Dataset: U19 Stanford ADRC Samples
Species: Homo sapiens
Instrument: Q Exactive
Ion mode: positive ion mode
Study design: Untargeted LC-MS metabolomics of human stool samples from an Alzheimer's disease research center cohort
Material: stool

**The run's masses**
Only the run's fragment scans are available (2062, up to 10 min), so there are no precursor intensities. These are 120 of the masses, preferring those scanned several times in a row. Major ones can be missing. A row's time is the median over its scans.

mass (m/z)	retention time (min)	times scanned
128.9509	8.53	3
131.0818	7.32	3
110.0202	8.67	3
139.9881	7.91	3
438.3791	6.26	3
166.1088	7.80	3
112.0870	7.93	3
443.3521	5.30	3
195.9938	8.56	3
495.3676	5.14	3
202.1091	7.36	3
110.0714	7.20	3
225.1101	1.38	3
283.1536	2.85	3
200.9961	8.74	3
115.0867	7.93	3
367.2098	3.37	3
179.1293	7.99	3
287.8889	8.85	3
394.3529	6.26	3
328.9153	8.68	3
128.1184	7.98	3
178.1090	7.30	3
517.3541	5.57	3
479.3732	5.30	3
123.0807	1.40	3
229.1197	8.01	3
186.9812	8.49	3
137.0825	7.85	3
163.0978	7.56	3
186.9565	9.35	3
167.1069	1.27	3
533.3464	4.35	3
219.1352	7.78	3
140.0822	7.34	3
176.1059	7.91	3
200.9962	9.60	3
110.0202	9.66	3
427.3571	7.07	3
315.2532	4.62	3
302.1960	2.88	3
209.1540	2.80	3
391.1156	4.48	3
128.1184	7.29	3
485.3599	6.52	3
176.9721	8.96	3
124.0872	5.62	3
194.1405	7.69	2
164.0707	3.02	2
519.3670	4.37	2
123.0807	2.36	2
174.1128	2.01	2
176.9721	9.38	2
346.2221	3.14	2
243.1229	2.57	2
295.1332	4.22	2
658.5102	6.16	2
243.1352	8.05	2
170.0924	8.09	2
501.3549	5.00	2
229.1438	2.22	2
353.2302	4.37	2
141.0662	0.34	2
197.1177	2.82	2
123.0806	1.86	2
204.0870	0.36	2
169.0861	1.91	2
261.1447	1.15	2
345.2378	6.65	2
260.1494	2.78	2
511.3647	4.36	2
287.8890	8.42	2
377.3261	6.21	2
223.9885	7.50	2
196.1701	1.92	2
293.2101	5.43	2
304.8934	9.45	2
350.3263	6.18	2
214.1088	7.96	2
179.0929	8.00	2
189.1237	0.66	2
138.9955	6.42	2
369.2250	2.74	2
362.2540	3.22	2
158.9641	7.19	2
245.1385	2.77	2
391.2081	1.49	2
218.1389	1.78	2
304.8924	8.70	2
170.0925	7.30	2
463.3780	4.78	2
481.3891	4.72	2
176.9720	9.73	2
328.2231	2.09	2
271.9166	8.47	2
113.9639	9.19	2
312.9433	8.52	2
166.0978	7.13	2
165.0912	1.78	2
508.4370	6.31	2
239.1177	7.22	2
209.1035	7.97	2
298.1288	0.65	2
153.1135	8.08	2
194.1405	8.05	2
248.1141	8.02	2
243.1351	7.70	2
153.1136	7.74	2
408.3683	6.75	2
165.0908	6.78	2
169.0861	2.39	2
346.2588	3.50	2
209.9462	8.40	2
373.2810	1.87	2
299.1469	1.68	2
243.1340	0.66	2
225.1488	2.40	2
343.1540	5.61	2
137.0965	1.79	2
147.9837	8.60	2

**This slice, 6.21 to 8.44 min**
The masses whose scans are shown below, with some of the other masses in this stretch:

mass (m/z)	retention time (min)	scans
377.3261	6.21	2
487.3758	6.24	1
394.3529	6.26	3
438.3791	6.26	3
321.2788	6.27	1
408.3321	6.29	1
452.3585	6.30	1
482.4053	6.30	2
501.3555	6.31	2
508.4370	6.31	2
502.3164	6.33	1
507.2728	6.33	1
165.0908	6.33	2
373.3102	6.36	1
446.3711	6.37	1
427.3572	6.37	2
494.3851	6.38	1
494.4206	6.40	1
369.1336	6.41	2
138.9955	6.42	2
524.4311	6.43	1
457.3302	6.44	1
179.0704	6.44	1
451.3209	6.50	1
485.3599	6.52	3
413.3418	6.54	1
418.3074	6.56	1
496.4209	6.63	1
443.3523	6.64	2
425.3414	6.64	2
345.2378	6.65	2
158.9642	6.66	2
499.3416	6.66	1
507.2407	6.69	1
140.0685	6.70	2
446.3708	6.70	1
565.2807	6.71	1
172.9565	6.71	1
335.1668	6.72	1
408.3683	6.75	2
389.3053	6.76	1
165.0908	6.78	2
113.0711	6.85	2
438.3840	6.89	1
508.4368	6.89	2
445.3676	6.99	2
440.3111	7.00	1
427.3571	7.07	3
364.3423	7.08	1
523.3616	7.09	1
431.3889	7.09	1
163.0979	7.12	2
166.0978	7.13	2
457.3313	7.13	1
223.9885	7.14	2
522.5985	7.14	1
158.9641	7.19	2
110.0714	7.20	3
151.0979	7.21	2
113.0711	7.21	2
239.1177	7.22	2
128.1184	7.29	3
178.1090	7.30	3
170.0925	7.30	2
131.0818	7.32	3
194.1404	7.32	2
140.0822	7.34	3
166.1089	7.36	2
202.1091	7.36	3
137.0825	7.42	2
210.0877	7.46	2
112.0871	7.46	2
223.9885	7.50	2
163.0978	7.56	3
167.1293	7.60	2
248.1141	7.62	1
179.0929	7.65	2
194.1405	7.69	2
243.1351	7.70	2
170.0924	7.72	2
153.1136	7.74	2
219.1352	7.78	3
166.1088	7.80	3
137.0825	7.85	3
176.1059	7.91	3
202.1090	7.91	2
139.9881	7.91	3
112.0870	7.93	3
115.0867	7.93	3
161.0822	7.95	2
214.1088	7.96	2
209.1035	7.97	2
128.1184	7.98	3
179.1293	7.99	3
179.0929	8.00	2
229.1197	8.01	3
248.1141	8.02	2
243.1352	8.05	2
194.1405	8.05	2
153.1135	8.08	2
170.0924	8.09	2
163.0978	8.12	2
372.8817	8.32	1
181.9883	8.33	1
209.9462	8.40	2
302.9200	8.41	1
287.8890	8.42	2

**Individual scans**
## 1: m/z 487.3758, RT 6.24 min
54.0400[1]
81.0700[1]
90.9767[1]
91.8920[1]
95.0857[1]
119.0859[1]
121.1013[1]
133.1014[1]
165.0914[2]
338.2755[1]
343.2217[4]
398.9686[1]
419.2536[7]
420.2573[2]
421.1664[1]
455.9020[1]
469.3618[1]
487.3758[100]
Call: By mass alone: 165.0914 C10H13O2+, 133.1014 C10H13+, 121.1013 C9H13+, 119.0859 C9H11+, 95.0857 C7H11+, 81.0700 C6H9+.

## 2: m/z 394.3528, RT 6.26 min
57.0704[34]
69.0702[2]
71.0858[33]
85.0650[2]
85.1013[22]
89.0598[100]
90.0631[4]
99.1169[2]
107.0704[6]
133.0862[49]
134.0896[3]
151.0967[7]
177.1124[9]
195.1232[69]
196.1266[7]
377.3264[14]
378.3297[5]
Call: Ion C21H48NO5+, likely [M+NH4]+ of C21H44O5; structure open. Likely class: Organooxygen compounds.
Fragment ions: 57.0704 = C4H9+ | 71.0858 = C5H11+ | 85.1013 = C6H13+ | 107.0704 = C4H11O3+ | 151.0967 = C6H15O4+ | 195.1232 = C8H19O5+ | 377.3264 = C21H45O5+

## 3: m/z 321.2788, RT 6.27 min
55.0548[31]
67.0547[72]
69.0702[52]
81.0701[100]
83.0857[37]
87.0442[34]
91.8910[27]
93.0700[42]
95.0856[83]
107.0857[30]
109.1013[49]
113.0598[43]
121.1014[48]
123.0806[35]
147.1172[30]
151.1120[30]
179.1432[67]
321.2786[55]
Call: Ion C21H37O2+, likely [M+H]+ of C21H36O2; structure open.
Fragment ions: 55.0548 = C4H7+ | 67.0547 = C5H7+ | 69.0702 = C5H9+ | 81.0701 = C6H9+ | 83.0857 = C6H11+ | 87.0442 = C4H7O2+ | 93.0700 = C7H9+ | 95.0856 = C7H11+ | 107.0857 = C8H11+ | 109.1013 = C8H13+ | 113.0598 = C6H9O2+ | 121.1014 = C9H13+ | 123.0806 = C8H11O+ | 147.1172 = C11H15+ | 151.1120 = C10H15O+ | 179.1432 = C12H19O+ | 321.2786 = C21H37O2+ (precursor)

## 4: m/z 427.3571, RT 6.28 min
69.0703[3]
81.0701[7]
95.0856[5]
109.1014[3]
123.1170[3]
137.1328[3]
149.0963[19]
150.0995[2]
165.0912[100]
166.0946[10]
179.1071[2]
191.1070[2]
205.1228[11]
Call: Ion C29H47O2+, likely [M+H]+ of C29H46O2; structure open. Likely class: Prenol lipids.
Possible structures for C29H46O2 [M+H]+ (probability): 46% CC(C)=CCCC(C)=CCCC(C)CCCC1(C)CCc2c(C)c(O)c(C)c(C)c2O1 | 6% CC(C)=CCCC(C)=CCCC(C)=CCCC(C)CCc1c(C)c(O)c(C)c(C)c1O | 48% something else
Fragment ions: 81.0701 = C6H9+ | 95.0856 = C7H11+ | 149.0963 = C10H13O+ | 165.0912 = C10H13O2+ | 205.1228 = C13H17O2+

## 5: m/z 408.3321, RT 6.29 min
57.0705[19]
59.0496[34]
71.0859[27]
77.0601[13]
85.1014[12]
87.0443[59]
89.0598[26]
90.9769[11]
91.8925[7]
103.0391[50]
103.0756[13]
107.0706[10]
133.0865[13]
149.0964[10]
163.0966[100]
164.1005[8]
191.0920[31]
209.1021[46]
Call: Ion C21H46NO6+, likely [M+NH4]+ of C21H42O6; structure open. Likely class: Carboxylic acids and derivatives.
Fragment ions: 57.0705 = C4H9+ | 59.0496 = C3H7O+ | 71.0859 = C5H11+ | 77.0601 = C3H9O2+ | 85.1014 = C6H13+ | 87.0443 = C4H7O2+ | 103.0391 = C4H7O3+ | 103.0756 = C5H11O2+ | 107.0706 = C4H11O3+ | 149.0964 = C10H13O+ | 163.0966 = C7H15O4+ | 191.0920 = C8H15O5+ | 209.1021 = C8H17O6+

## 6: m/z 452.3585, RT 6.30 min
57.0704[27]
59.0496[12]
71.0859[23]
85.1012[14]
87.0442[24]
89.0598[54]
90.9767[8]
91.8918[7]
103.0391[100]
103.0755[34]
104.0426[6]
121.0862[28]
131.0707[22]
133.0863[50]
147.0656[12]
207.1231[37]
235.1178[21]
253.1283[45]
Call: Ion C23H50NO7+, likely [M+NH4]+ of C23H46O7; structure open. Likely class: Carboxylic acids and derivatives.
Fragment ions: 57.0704 = C4H9+ | 59.0496 = C3H7O+ | 71.0859 = C5H11+ | 85.1012 = C6H13+ | 87.0442 = C4H7O2+ | 89.0598 = C4H9O2+ | 103.0391 = C4H7O3+ | 103.0755 = C5H11O2+ | 121.0862 = C5H13O3+ | 131.0707 = C6H11O3+ | 133.0863 = C6H13O3+ | 147.0656 = C6H11O4+ | 207.1231 = C9H19O5+ | 235.1178 = C10H19O6+ | 253.1283 = C10H21O7+

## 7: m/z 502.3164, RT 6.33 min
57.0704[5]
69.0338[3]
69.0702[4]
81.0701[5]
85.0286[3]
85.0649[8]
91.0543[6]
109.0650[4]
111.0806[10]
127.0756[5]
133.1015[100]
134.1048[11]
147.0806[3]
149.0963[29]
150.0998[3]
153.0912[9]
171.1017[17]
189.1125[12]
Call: C29H40O6, [M+NH4]+: CCCc1ccc(C2OC(C(O)CO)C3OC(c4ccc(CCC)cc4)OC(CCC)C3O2)cc1 or an isomer (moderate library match). Compound class: Benzene and substituted derivatives.
Fragment ions: 85.0649 = C5H9O+ | 91.0543 = C7H7+ | 109.0650 = C7H9O+ | 133.1015 = C10H13+ | 147.0806 = C10H11O+ | 149.0963 = C10H13O+ | 153.0912 = C9H13O2+ | 171.1017 = C9H15O3+ | 189.1125 = C9H17O4+

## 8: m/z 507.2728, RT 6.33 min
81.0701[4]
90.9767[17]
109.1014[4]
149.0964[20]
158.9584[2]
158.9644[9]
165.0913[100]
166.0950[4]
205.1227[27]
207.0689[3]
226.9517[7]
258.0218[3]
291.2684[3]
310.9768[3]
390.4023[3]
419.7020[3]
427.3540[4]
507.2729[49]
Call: Appears at about the same time as scan 7, and the two masses fit one molecule, C29H40O6, as [M+NH4]+ there and [M+Na]+ here. Likely CCCc1ccc(C2OC(C(O)CO)C3OC(c4ccc(CCC)cc4)OC(CCC)C3O2)cc1 (C29H40O6, [M+Na]+). Another ion of the same compound would help confirm this.
Fragment ions: 109.1014 = C8H13+ | 149.0964 = C10H13O+ | 165.0913 = C10H13O2+ | 205.1227 = C13H17O2+ | 507.2729 = C29H40NaO6+ (precursor)

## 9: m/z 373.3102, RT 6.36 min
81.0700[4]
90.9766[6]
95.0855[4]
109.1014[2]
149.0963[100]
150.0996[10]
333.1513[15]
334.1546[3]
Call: By mass alone: 149.0963 C10H13O+. Tentative formulas, best first: C25H41O2+, score 0.44.

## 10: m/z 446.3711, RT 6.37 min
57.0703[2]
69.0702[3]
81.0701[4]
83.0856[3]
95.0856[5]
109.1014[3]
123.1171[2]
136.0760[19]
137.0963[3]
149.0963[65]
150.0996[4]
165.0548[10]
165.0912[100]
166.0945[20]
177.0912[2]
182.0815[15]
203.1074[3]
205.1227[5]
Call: Ion C29H49O3+, likely [M+H]+ of C29H48O3; structure open. Likely class: Prenol lipids. The selected precursor is its M+1 isotope peak.

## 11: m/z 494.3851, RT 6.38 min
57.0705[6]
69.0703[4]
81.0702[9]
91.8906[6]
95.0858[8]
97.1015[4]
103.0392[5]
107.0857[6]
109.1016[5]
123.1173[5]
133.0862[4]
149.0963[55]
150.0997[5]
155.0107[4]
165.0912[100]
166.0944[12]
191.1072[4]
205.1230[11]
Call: Ion C29H52NO5+, likely [M+NH4]+ of C29H48O5; structure open. Likely class: Prenol lipids.
Possible structures for C29H48O5 [M+NH4]+ (probability): 16% Cc1c(C)c2c(c(C)c1O)CCC(C)(CCCC(C)CCCC(C)(O)CCCC(C)C(=O)O)O2 (in silico) | 84% something else
Fragment ions: 57.0705 = C4H9+ | 69.0703 = C5H9+ | 81.0702 = C6H9+ | 95.0858 = C7H11+ | 103.0392 = C4H7O3+ | 107.0857 = C8H11+ | 109.1016 = C8H13+ | 123.1173 = C9H15+ | 149.0963 = C10H13O+ | 165.0912 = C10H13O2+ | 205.1230 = C13H17O2+

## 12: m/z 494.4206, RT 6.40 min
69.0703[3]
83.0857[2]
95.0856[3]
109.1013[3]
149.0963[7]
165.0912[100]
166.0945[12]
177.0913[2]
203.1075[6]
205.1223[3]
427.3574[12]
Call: Ion C30H56NO4+, likely [M+NH4]+ of C30H52O4; structure open. Likely class: Prenol lipids.
Fragment ions: 149.0963 = C10H13O+ | 165.0912 = C10H13O2+ | 203.1075 = C13H15O2+ | 427.3574 = C29H47O2+

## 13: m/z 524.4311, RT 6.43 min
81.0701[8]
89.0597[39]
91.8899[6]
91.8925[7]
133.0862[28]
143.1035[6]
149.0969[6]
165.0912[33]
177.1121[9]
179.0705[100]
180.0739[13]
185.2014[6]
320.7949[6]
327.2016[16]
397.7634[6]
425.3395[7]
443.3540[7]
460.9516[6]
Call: Best ion formula, uncertain: C31H58NO5+.
Fragment ions: 81.0701 = C6H9+ | 149.0969 = C10H13O+ | 165.0912 = C10H13O2+ | 179.0705 = C10H11O3+ | 443.3540 = C29H47O3+

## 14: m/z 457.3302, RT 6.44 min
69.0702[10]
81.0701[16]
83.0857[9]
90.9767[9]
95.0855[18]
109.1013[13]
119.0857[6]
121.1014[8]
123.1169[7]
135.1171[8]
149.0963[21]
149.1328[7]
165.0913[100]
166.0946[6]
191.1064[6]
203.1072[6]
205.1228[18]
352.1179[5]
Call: Best ion formula, uncertain: C29H45O4+. Likely class: Prenol lipids.
Possible structures for C29H44O4 [M+H]+ (probability): 27% CC(=CCCC(C)=CCCC1(C)CCc2c(C)c(O)c(C)c(C)c2O1)CCC=C(CO)CO | 7% CC(=CCCC1(C)CCc2c(C)c(O)c(C)c(C)c2O1)CCC=C(C)CCCC(C)C(=O)O (in silico) | 66% something else
Fragment ions: 69.0702 = C5H9+ | 81.0701 = C6H9+ | 83.0857 = C6H11+ | 95.0855 = C7H11+ | 109.1013 = C8H13+ | 119.0857 = C9H11+ | 121.1014 = C9H13+ | 123.1169 = C9H15+ | 135.1171 = C10H15+ | 149.0963 = C10H13O+ | 149.1328 = C11H17+ | 165.0913 = C10H13O2+ | 191.1064 = C12H15O2+ | 203.1072 = C13H15O2+ | 205.1228 = C13H17O2+

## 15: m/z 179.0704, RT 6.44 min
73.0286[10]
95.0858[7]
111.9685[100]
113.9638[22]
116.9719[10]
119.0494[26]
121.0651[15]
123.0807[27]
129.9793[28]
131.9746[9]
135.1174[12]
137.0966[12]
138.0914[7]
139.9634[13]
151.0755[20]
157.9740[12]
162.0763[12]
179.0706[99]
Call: Ion C10H11O3+, likely [M+H]+ of C10H10O3; structure open.

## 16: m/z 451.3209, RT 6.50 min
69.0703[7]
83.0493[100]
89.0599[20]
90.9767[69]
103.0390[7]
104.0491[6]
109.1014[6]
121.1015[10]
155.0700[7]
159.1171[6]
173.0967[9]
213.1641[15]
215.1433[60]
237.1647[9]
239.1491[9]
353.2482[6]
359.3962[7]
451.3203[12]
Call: The ion is C30H43O3+.
Fragment ions: 69.0703 = C5H9+ | 83.0493 = C5H7O+ | 103.0390 = C4H7O3+ | 109.1014 = C8H13+ | 121.1015 = C9H13+ | 155.0700 = C8H11O3+ | 159.1171 = C12H15+ | 173.0967 = C12H13O+ | 213.1641 = C16H21+ | 215.1433 = C15H19O+ | 237.1647 = C18H21+ | 353.2482 = C24H33O2+ | 451.3203 = C30H43O3+ (precursor)

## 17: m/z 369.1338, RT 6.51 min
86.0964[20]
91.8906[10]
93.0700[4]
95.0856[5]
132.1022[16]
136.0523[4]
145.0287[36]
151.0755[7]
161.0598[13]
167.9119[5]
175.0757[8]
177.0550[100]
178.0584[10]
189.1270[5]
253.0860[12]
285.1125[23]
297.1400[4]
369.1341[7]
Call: By mass alone: 132.1022 C6H14NO2+, 86.0964 C5H12N+. Often a marker: 86.0964 (leucine or isoleucine immonium); isomers are possible.

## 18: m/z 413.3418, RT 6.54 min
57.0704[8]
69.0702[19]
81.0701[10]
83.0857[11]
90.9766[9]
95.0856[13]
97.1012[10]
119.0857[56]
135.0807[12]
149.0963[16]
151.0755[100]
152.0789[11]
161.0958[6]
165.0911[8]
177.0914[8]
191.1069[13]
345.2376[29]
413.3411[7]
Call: Ion C28H45O2+, likely [M+H]+ of C28H44O2; structure open. Likely class: Prenol lipids.
Possible structures for C28H44O2 [M+H]+ (probability): 14% CC(C)=CCCC(C)CCCC(C)=CCCC1(C)CCc2cc(O)c(C)c(C)c2O1 | 9% CC(=CCCC1(C)CCc2c(C)c(O)cc(C)c2O1)CCC=C(C)CCCC(C)C | 3% COc1cc(C)c2c(c1)CCC(C)(CCC=C(C)CCC=C(C)CCCC(C)C)O2 (in silico) | 74% something else
Fragment ions: 57.0704 = C4H9+ | 69.0702 = C5H9+ | 81.0701 = C6H9+ | 83.0857 = C6H11+ | 95.0856 = C7H11+ | 97.1012 = C7H13+ | 119.0857 = C9H11+ | 135.0807 = C9H11O+ | 149.0963 = C10H13O+ | 151.0755 = C9H11O2+ | 161.0958 = C11H13O+ | 165.0911 = C10H13O2+ | 177.0914 = C11H13O2+ | 191.1069 = C12H15O2+ | 413.3411 = C28H45O2+ (precursor)

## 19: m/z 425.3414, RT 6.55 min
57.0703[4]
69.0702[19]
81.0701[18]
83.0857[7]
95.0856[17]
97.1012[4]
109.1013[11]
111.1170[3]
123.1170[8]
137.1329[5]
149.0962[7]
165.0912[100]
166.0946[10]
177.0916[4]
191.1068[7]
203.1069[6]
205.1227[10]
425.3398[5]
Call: Tentatively alpha-Tocotrienol, CC(C)=CCCC(C)=CCCC(C)=CCCC1(C)CCc2c(C)c(O)c(C)c(C)c2O1 or a related isomer (C29H44O2, [M+H]+). Likely class: Prenol lipids.
Possible structures for C29H44O2 [M+H]+ (probability): 49% alpha-Tocotrienol, CC(C)=CCCC(C)=CCCC(C)=CCCC1(C)CCc2c(C)c(O)c(C)c(C)c2O1 | 3% C=CC(=C(C)CCC=C(C)CCCC(C)C)C1(C)CCc2c(C)c(O)c(C)c(C)c2O1 | 48% something else
Fragment ions: 69.0702 = C5H9+ | 81.0701 = C6H9+ | 83.0857 = C6H11+ | 95.0856 = C7H11+ | 97.1012 = C7H13+ | 109.1013 = C8H13+ | 123.1170 = C9H15+ | 137.1329 = C10H17+ | 149.0962 = C10H13O+ | 165.0912 = C10H13O2+ | 191.1068 = C12H15O2+ | 203.1069 = C13H15O2+ | 205.1227 = C13H17O2+ | 425.3398 = C29H45O2+ (precursor)

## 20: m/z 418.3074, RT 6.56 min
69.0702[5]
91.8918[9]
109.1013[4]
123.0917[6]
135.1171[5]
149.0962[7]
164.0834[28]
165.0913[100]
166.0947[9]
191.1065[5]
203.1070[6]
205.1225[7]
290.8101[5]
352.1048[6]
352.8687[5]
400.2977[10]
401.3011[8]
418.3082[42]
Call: Losses from the precursor: H2O to 400.2977. By mass alone: 165.0913 C10H13O2+, 149.0962 C10H13O+, 135.1171 C10H15+, 123.0917 C7H11N2+. Tentative formulas, best first: C24H40N3O3+, score 0.17.

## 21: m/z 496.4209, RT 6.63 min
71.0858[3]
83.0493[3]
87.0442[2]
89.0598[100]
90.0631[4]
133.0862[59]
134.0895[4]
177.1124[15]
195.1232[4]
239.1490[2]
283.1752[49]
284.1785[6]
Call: Ion C26H58NO7+, likely [M+NH4]+ of C26H54O7; structure open. Likely class: Organooxygen compounds.
Fragment ions: 195.1232 = C8H19O5+ | 283.1752 = C12H27O7+

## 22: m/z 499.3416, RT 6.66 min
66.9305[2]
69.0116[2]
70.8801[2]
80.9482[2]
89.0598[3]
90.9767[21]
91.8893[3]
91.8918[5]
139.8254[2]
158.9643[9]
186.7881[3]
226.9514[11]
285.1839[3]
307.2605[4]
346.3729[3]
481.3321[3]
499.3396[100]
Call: Best ion formula, uncertain: C29H48NaO5+. Another ion of the same compound would help confirm this.

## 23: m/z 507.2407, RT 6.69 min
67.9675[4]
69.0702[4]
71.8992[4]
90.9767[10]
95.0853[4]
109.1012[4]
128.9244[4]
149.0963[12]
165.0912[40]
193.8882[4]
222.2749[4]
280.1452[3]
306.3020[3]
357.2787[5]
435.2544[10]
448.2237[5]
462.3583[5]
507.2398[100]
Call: By mass alone: 149.0963 C10H13O+, 109.1012 C8H13+, 95.0853 C7H11+, 69.0702 C5H9+.

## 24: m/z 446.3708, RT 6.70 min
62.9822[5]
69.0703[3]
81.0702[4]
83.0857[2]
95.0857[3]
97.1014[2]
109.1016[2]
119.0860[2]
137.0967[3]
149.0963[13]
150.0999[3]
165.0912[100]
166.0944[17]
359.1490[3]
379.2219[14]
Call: Ion C29H49O3+, likely [M+H]+ of C29H48O3; structure open. Likely class: Prenol lipids. The selected precursor is its M+1 isotope peak.

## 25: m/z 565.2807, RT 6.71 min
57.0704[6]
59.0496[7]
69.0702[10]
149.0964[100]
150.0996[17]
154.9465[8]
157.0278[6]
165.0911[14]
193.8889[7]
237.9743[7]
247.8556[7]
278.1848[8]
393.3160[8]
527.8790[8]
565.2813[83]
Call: By mass alone: 149.0964 C10H13O+, 69.0702 C5H9+, 59.0496 C3H7O+, 57.0704 C4H9+.

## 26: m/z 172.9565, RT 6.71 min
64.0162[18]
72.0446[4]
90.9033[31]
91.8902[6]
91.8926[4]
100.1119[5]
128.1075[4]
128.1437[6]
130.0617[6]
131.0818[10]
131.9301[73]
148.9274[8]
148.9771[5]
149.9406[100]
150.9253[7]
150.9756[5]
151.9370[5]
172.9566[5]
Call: Reads as inorganic or metal-containing ion.

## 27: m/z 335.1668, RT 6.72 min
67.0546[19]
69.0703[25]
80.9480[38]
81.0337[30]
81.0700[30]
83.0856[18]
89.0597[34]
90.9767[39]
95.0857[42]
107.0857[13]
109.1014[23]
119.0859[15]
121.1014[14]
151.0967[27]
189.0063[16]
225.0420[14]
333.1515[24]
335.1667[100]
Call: By mass alone: 151.0967 C6H15O4+, 121.1014 C9H13+, 119.0859 C9H11+, 109.1014 C8H13+, 107.0857 C8H11+, 95.0857 C7H11+, 89.0597 C4H9O2+, 83.0856 C6H11+, 81.0700 C6H9+, 81.0337 C5H5O+, 69.0703 C5H9+, 67.0546 C5H7+. Often a marker: 89.0597 (polyethylene glycol unit); isomers are possible.

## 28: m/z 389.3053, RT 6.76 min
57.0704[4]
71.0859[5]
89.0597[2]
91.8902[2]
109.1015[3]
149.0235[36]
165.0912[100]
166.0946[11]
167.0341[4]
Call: Ion C25H41O3+, likely [M+H]+ of C25H40O3; structure open. Likely class: Benzopyrans.
Possible structures for C25H40O3 [M+H]+ (probability): 45% CC(=O)C(C)CCCC(C)CCCC1(C)CCc2c(C)c(O)c(C)c(C)c2O1 | 4% CCCCCCCCCCC1(C)CCc2c(C)c(OC(C)=O)c(C)c(C)c2O1 | 3% Cc1c(C)c2c(c(C)c1O)CCC(C)(CCCC(C)CCCC(C)CC=O)O2 (in silico) | 48% something else
Fragment ions: 57.0704 = C4H9+ | 71.0859 = C5H11+ | 149.0235 = C8H5O3+ | 165.0912 = C10H13O2+

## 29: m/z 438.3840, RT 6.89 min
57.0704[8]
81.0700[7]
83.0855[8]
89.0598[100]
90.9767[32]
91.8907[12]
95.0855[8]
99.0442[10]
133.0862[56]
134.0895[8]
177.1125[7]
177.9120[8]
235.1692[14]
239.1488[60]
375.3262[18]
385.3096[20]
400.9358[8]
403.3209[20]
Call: By mass alone: 133.0862 C6H13O3+, 99.0442 C5H7O2+, 95.0855 C7H11+, 89.0598 C4H9O2+, 83.0855 C6H11+, 81.0700 C6H9+, 57.0704 C4H9+. Often a marker: 133.0862 (polyethylene glycol unit), 89.0598 (polyethylene glycol unit); isomers are possible.

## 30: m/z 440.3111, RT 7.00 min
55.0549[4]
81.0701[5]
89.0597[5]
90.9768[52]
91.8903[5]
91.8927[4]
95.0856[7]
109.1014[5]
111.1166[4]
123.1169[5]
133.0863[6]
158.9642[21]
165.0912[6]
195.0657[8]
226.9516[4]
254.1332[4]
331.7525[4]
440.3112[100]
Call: By mass alone: 133.0863 C6H13O3+, 123.1169 C9H15+, 111.1166 C8H15+, 109.1014 C8H13+, 95.0856 C7H11+, 89.0597 C4H9O2+, 81.0701 C6H9+.

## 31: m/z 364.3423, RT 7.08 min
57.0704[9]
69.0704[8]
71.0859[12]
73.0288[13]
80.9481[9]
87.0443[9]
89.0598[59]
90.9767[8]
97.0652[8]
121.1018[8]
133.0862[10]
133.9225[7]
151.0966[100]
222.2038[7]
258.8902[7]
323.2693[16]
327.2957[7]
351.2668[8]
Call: Ion C20H46NO4+, likely [M+NH4]+ of C20H42O4; structure open.
Possible structures for C20H42O4 [M+NH4]+ (probability): 38% 2-[2-(2-tetradecoxyethoxy)ethoxy]ethanol, CCCCCCCCCCCCCCOCCOCCOCCO | 62% something else
Fragment ions: 57.0704 = C4H9+ | 69.0704 = C5H9+ | 71.0859 = C5H11+ | 73.0288 = C3H5O2+ | 87.0443 = C4H7O2+ | 97.0652 = C6H9O+ | 121.1018 = C9H13+ | 151.0966 = C6H15O4+

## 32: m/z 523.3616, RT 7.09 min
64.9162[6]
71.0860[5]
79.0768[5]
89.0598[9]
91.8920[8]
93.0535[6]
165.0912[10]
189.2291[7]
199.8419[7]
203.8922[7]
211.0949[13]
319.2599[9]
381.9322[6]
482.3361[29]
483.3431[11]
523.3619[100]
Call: Best ion formula, uncertain: C28H52NaO7+. Another ion of the same compound would help confirm this.

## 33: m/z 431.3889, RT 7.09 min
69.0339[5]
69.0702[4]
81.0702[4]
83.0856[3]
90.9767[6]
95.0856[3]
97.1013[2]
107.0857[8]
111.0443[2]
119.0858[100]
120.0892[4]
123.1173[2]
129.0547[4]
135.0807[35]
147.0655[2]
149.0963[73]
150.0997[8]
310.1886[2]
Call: Best ion formula, uncertain: C29H51O2+.
Fragment ions: 69.0339 = C4H5O+ | 107.0857 = C8H11+ | 119.0858 = C9H11+ | 135.0807 = C9H11O+ | 149.0963 = C10H13O+

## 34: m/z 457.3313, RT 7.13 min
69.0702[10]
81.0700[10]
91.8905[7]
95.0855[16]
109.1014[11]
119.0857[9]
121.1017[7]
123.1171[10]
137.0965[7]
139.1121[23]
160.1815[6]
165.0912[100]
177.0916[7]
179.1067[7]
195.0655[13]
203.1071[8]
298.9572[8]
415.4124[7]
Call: Ion C29H45O4+, likely [M+H]+ of C29H44O4; structure open. Likely class: Prenol lipids.
Possible structures for C29H44O4 [M+H]+ (probability): 15% CC(=CCCC(C)=CCCC1(C)CCc2c(C)c(O)c(C)c(C)c2O1)CCC=C(CO)CO | 8% COC(=O)C(C)CCCC(C)=CCCC(C)=CCCC1(C)CCc2cc(OC)cc(C)c2O1 | 5% CC(=CCCC1(C)CCc2c(C)c(O)c(C)c(C)c2O1)CCC=C(C)CCCC(C)C(=O)O (in silico) | 72% something else
Fragment ions: 69.0702 = C5H9+ | 81.0700 = C6H9+ | 95.0855 = C7H11+ | 109.1014 = C8H13+ | 119.0857 = C9H11+ | 121.1017 = C9H13+ | 123.1171 = C9H15+ | 137.0965 = C9H13O+ | 139.1121 = C9H15O+ | 165.0912 = C10H13O2+ | 177.0916 = C11H13O2+ | 179.1067 = C11H15O2+ | 195.0655 = C10H11O4+ | 203.1071 = C13H15O2+

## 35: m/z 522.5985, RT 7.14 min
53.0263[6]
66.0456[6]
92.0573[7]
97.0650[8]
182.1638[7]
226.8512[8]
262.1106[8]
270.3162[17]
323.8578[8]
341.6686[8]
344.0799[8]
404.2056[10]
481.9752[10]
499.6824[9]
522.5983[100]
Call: The ion is C36H76N+. This scan alone may not settle the call.

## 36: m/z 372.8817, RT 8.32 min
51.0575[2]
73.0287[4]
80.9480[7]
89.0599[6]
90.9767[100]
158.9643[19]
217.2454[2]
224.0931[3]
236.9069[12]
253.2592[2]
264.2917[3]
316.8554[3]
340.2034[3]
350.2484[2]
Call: Reads as inorganic or metal-containing ion.

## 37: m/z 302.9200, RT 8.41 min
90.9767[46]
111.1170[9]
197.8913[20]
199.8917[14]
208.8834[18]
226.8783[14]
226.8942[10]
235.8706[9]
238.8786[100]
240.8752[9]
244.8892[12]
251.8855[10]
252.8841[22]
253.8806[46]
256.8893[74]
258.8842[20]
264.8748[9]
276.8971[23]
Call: Reads as inorganic or metal-containing ion.

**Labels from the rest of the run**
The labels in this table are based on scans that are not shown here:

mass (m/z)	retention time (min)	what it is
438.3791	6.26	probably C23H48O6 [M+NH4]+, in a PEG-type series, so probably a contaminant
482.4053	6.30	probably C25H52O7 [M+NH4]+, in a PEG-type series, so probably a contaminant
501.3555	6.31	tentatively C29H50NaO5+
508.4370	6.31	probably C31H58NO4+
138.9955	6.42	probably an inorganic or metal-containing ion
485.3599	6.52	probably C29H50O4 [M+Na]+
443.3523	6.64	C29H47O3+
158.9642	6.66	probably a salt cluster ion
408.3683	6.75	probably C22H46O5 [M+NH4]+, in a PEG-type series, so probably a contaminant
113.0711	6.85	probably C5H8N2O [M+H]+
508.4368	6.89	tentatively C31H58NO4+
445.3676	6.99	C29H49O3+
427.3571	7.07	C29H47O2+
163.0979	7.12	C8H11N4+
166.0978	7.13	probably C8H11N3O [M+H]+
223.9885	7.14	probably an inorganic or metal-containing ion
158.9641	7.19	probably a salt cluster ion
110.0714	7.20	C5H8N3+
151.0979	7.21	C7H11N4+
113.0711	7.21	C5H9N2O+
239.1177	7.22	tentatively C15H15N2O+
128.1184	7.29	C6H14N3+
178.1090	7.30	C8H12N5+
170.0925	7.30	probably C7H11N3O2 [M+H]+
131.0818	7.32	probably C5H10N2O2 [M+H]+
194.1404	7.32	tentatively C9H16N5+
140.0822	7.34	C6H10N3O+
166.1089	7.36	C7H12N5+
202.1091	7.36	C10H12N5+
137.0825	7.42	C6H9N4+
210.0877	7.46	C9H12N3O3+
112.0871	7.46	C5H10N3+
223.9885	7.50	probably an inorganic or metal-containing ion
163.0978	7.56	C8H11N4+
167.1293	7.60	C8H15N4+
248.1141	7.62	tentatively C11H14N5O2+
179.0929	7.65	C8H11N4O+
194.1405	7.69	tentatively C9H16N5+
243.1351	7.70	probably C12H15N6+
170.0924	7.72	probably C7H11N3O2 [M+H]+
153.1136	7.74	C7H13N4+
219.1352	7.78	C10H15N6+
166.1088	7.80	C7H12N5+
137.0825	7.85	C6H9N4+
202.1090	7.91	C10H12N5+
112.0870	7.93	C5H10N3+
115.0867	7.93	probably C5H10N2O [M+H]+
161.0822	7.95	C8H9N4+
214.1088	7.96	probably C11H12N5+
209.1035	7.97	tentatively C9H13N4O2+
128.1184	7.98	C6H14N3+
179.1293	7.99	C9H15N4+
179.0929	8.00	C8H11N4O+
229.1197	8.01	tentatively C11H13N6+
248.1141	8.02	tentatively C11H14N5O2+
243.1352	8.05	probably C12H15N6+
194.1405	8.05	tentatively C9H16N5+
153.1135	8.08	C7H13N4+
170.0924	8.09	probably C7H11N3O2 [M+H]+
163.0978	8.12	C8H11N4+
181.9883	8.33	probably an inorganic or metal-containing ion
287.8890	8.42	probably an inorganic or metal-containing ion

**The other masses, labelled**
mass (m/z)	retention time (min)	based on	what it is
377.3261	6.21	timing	probably [M+H]+ of the molecule that gives 394.3529 (C21H44O5), in a PEG-type series, so probably a contaminant
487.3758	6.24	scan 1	unlabelled
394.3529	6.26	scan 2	probably C21H44O5 [M+NH4]+, in a PEG-type series, so probably a contaminant
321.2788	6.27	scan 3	probably C21H36O2 [M+H]+
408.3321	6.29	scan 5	probably C21H42O6 [M+NH4]+
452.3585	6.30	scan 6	probably C23H46O7 [M+NH4]+
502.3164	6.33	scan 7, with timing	probably [M+NH4]+ of the molecule that gives 507.2728 (C29H40O6)
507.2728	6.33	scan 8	likely CCCc1ccc(C2OC(C(O)CO)C3OC(c4ccc(CCC)cc4)OC(CCC)C3O2)cc1, C29H40O6 [M+Na]+
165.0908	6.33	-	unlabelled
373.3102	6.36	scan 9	unlabelled
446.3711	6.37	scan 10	perhaps an isotope peak of C29H49O3+
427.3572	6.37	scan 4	probably C29H46O2 [M+H]+
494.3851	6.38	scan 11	probably C29H48O5 [M+NH4]+
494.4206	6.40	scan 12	probably C30H52O4 [M+NH4]+
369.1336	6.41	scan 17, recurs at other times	unlabelled (perhaps background, or a peak's tail)
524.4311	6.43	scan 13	tentatively C31H58NO5+
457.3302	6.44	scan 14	tentatively C29H45O4+
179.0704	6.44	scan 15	probably C10H10O3 [M+H]+
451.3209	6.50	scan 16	C30H43O3+
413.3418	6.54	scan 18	probably C28H44O2 [M+H]+
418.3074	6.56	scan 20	unlabelled
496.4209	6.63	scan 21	probably C26H54O7 [M+NH4]+, in a PEG-type series, so probably a contaminant
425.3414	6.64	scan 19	tentatively alpha-Tocotrienol or an isomer, C29H44O2 [M+H]+
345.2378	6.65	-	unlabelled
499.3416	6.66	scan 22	tentatively C29H48NaO5+
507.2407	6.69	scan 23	unlabelled
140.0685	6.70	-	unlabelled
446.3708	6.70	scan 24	perhaps an isotope peak of C29H49O3+
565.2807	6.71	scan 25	unlabelled
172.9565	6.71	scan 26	probably an inorganic or metal-containing ion
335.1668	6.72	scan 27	unlabelled
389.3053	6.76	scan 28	probably C25H40O3 [M+H]+
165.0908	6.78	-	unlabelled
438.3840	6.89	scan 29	unlabelled
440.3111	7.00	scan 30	unlabelled
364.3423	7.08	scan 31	probably C20H42O4 [M+NH4]+, in a PEG-type series, so probably a contaminant
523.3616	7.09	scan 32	tentatively C28H52NaO7+
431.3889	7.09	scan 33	tentatively C29H51O2+
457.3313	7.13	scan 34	probably C29H44O4 [M+H]+
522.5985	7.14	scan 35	probably C36H76N+
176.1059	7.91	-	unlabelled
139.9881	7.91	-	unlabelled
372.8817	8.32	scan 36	probably an inorganic or metal-containing ion
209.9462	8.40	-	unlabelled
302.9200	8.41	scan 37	probably an inorganic or metal-containing ion

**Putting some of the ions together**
- At 6.26 min, 2 masses probably come from one molecule, C21H44O5, in a PEG-type series, so probably a contaminant: 394.3529 [M+NH4]+ and 377.3261 [M+H]+.
- At 6.33 min, 2 masses probably come from one molecule, likely CCCc1ccc(C2OC(C(O)CO)C3OC(c4ccc(CCC)cc4)OC(CCC)C3O2)cc1 (C29H40O6): 507.2728 [M+Na]+ and 502.3164 [M+NH4]+.